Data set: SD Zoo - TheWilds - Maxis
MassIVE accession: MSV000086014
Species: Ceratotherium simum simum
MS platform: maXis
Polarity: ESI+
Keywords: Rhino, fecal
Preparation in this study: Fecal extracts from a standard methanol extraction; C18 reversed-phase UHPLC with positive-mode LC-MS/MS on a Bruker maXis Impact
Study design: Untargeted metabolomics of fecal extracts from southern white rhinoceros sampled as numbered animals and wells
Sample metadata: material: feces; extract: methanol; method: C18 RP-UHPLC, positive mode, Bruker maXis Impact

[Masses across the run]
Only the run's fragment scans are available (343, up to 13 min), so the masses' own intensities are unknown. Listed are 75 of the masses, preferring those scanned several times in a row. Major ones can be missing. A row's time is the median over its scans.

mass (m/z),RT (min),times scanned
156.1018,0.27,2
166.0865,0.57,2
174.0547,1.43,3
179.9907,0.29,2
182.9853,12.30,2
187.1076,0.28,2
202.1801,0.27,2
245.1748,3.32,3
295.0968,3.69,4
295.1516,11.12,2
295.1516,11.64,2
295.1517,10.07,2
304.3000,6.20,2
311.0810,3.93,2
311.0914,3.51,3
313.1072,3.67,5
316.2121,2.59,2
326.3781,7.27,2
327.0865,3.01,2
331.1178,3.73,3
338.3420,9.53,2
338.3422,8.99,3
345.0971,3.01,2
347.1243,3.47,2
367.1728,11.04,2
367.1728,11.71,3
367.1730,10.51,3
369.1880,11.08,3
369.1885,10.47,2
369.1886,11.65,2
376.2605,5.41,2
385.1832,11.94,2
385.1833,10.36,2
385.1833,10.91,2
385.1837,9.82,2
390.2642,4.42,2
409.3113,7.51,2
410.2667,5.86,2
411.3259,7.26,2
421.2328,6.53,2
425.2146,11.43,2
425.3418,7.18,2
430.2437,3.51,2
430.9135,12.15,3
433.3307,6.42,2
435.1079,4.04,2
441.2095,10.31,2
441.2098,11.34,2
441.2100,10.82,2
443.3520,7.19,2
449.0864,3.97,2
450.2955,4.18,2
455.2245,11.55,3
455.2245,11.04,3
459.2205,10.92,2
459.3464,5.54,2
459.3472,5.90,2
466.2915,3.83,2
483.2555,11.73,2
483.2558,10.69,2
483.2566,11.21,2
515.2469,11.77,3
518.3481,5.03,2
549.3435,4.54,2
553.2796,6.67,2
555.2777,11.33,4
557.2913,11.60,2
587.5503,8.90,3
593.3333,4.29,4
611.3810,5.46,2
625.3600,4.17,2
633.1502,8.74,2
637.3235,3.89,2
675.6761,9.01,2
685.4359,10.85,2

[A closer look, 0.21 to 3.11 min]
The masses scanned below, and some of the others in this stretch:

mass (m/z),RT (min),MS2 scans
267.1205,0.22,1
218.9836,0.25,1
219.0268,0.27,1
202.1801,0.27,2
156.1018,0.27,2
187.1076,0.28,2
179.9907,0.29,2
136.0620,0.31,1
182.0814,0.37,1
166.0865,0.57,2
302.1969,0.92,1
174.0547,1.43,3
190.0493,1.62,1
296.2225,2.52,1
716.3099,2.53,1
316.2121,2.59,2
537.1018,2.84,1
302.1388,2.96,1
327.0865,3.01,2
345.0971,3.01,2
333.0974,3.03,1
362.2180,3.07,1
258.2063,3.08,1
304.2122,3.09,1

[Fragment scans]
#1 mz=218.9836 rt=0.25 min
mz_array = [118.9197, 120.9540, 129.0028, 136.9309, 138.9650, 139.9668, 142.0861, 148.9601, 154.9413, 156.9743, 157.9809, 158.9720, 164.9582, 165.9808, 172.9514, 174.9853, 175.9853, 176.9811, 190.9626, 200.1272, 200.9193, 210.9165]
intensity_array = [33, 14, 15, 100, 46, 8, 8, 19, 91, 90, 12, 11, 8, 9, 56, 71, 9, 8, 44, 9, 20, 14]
Reads as inorganic or metal-containing ion. Confidence 0.80.

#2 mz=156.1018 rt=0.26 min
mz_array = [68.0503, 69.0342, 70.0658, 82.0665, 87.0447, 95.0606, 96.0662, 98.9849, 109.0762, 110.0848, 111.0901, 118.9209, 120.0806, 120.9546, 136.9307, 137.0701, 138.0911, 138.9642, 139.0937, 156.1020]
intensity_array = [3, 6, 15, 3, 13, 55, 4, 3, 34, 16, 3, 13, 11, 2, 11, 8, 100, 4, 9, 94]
Ion C8H14NO2+, likely [M+H]+ of C8H13NO2; structure open. A better scan would help confirm this. Confidence 0.88.
Peak formulas, by exact mass:
69.0342: C4H5O+
70.0658: C4H8N+
87.0447: C4H7O2+
120.0806: C8H10N+
138.0911: C8H12NO+
156.1020: precursor
Candidates for C8H13NO2 [M+H]+, with the chance of each:
0.05 O=C(O)CCCN1C=CCC1 (in silico)
0.05 Laburninic acid, O=C(O)C1CCN2CCCC12
0.90 none of these

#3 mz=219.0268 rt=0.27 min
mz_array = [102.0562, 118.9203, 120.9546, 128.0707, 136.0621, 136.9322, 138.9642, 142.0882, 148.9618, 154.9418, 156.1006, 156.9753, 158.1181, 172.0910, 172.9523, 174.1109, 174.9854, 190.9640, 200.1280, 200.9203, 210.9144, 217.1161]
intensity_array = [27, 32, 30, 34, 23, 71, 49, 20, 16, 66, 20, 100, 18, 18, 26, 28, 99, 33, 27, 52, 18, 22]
Reads as inorganic or metal-containing ion. Confidence 0.80.

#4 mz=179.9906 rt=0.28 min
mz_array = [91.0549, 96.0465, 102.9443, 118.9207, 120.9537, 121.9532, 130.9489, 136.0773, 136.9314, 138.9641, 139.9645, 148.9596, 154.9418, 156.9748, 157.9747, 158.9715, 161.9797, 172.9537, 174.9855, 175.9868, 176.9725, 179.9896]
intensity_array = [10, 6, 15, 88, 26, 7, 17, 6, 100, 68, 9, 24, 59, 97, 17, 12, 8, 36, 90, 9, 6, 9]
Reads as inorganic or metal-containing ion. Confidence 0.80.

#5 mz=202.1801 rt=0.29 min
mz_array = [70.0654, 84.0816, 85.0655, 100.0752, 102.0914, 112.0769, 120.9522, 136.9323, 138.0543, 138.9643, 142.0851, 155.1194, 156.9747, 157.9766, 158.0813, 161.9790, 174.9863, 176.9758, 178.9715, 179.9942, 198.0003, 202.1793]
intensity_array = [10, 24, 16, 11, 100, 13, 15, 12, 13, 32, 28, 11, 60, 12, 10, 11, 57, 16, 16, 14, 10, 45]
[M+H]+ of C11H23NO2; a weak lead is 4-Hydroxy-1-(2-hydroxyethyl)-2,2,6,6-tetramethylpiperidine, CC1(C)CC(O)CC(C)(C)N1CCO or something close to it. Some main peaks are unassigned, so the spectrum may be mixed.

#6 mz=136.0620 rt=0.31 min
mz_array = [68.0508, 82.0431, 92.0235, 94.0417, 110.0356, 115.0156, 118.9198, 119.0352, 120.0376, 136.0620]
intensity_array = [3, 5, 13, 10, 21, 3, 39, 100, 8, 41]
Best ion formula, uncertain: C5H6N5+. The call may need more than this one scan. Confidence 0.80.
Peak formulas, by exact mass:
92.0235: C4H2N3+
119.0352: C5H3N4+
136.0620: precursor

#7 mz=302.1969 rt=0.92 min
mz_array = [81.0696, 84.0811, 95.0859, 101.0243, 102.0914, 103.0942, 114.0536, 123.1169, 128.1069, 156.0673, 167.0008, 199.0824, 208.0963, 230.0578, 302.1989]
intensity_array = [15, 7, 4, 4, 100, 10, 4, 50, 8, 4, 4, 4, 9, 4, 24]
Tentatively CC1(C)CC(OC(=O)CCC(=O)O)CC(C)(C)N1CCO (C15H27NO5, [M+H]+). Confidence 0.64.
Peak formulas, by exact mass:
81.0696: C6H9+
84.0811: C5H10N+
102.0914: C5H12NO+
123.1169: C9H15+
128.1069: C7H14NO+
302.1989: precursor
Candidates for C15H27NO5 [M+H]+, with the chance of each:
0.64 CC1(C)CC(OC(=O)CCC(=O)O)CC(C)(C)N1CCO
0.05 CC1(C)CC(O)CC(C)(C)N1CCOC(=O)CCC(=O)O
0.04 CCON1C(C)(C)CC(OC(=O)CCC(=O)O)CC1(C)C
0.03 CC(O)N1C(C)(C)CC(OC(=O)CCC(=O)O)CC1(C)C
0.24 none of these

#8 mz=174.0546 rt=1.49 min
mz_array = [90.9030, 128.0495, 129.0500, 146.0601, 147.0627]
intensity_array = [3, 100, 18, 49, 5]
Tentatively 2-quinolinecarboxylic acid, O=C(O)c1ccc2ccccc2n1 (C10H7NO2, [M+H]+). Confidence 0.64.
Peak formulas, by exact mass:
128.0495: C9H6N+
146.0601: C9H8NO+
Candidates for C10H7NO2 [M+H]+, with the chance of each:
0.64 2-quinolinecarboxylic acid, O=C(O)c1ccc2ccccc2n1
0.36 none of these

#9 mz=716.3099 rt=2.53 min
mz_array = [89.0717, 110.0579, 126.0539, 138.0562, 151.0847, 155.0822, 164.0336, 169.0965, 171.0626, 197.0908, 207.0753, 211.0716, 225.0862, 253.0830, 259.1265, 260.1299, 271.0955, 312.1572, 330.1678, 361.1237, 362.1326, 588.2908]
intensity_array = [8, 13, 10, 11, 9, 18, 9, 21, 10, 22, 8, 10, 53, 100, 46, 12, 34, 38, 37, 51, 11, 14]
Low-mass fragments fit 138.0562 C7H8NO2+, 89.0717 C3H9N2O+.

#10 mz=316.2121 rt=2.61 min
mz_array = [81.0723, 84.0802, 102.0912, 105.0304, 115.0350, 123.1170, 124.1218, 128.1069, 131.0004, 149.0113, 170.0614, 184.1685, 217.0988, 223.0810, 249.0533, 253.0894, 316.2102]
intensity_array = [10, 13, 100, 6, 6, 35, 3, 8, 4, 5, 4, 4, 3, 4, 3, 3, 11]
Ion C16H30NO5+, likely [M+H]+ of C16H29NO5; structure open. Confidence 0.89.
Peak formulas, by exact mass:
84.0802: C5H10N+
102.0912: C5H12NO+
123.1170: C9H15+
128.1069: C7H14NO+
316.2102: precursor
Candidates for C16H29NO5 [M+H]+, with the chance of each:
0.11 COC(=O)CCC(=O)OCCN1C(C)(C)CC(O)CC1(C)C
0.03 CC1(C)CC(OC(=O)CCCC(=O)O)CC(C)(C)N1CCO (in silico)
0.03 COC(=O)CCC(=O)OC1CC(C)(C)N(CCO)C(C)(C)C1 (in silico)
0.83 none of these

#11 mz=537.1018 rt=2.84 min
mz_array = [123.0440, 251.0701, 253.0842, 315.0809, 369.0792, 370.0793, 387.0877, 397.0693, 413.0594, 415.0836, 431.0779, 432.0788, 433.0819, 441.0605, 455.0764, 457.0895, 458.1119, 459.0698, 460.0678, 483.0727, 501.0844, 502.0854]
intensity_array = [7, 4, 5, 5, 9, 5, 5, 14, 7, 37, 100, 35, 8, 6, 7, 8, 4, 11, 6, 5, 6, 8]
Ion C27H21O12+, likely [M+H]+ of C27H20O12; structure open. Confidence 0.81.
Peak formulas, by exact mass:
251.0701: C16H11O3+
387.0877: C23H15O6+
397.0693: C24H13O6+
415.0836: C24H15O7+
431.0779: C24H15O8+
441.0605: C25H13O8+
455.0764: C26H15O8+
459.0698: C25H15O9+
483.0727: C27H15O9+
501.0844: C27H17O10+

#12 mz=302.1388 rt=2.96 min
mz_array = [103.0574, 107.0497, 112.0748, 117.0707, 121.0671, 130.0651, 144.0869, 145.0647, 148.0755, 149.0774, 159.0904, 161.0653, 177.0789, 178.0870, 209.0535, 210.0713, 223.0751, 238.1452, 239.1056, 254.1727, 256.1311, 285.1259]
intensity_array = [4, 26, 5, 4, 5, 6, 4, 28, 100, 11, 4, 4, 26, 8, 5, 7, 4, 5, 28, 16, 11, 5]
Low-mass fragments fit 130.0651 C9H8N+, 107.0497 C7H7O+.

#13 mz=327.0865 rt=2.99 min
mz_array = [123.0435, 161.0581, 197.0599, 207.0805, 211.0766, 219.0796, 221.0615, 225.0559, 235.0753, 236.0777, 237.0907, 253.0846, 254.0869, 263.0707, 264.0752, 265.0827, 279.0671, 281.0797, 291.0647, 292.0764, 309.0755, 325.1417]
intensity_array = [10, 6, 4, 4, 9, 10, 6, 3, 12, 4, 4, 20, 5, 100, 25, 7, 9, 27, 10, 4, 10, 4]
Ion C18H15O6+, likely [M+H]+ of C18H14O6; structure open. Confidence 0.84.
Peak formulas, by exact mass:
211.0766: C14H11O2+
219.0796: C16H11O+
221.0615: C15H9O2+
235.0753: C16H11O2+
263.0707: C17H11O3+
279.0671: C17H11O4+
281.0797: C17H13O4+
291.0647: C18H11O4+
309.0755: C18H13O5+

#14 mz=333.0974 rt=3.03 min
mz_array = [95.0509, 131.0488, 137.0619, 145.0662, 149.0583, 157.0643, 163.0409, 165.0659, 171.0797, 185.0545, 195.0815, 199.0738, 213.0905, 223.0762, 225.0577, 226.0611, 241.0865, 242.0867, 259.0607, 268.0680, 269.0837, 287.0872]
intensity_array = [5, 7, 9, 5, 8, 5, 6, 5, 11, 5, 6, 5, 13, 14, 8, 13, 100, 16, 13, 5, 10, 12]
Best ion formula, uncertain: C17H17O7+. A better scan would help confirm this. Confidence 0.79.
Peak formulas, by exact mass:
131.0488: C9H7O+
157.0643: C11H9O+
171.0797: C12H11O+
195.0815: C14H11O+
213.0905: C14H13O2+
223.0762: C15H11O2+
241.0865: C15H13O3+
259.0607: C14H11O5+

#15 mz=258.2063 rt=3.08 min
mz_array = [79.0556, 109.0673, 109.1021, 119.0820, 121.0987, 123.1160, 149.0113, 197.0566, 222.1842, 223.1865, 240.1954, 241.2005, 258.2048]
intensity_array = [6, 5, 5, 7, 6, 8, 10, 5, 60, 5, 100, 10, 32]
Composition C14H28NO3+; not identified further. A better scan would help confirm this. Confidence 0.93.
Peak formulas, by exact mass:
109.1021: C8H13+
240.1954: C14H26NO2+
258.2048: precursor

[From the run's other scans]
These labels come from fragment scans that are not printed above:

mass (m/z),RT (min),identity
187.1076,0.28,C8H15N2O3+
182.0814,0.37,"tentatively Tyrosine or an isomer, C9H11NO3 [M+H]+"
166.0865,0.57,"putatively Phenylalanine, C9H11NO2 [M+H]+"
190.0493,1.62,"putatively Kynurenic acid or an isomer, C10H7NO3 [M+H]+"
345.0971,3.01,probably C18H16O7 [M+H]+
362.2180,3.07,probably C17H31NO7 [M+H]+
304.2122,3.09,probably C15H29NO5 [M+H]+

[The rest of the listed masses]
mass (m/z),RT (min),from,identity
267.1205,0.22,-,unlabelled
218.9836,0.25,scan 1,probably an inorganic or metal-containing ion
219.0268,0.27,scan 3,probably an inorganic or metal-containing ion
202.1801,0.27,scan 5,"tentatively 4-Hydroxy-1-(2-hydroxyethyl)-2,2,6,6-tetramethylpiperidine or an isomer, C11H23NO2 [M+H]+ (the spectrum may be mixed), usually a lab contaminant"
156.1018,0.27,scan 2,probably C8H13NO2 [M+H]+
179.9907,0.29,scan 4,probably an inorganic or metal-containing ion
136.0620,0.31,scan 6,tentatively C5H6N5+
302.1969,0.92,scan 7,"tentatively CC1(C)CC(OC(=O)CCC(=O)O)CC(C)(C)N1CCO, C15H27NO5 [M+H]+, usually a lab contaminant"
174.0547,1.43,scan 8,"tentatively 2-quinolinecarboxylic acid, C10H7NO2 [M+H]+"
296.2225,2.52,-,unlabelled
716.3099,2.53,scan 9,unlabelled
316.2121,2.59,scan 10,probably C16H29NO5 [M+H]+
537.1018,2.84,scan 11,probably C27H20O12 [M+H]+
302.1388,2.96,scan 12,unlabelled
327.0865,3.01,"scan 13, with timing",probably [M+H-H2O]+ of the molecule that gives 345.0971 (C18H16O7)
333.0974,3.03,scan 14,tentatively C17H17O7+
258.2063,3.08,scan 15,probably C14H28NO3+

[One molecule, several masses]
- At 3.01 min, 2 masses probably come from one molecule, C18H16O7: 345.0971 [M+H]+ and 327.0865 [M+H-H2O]+.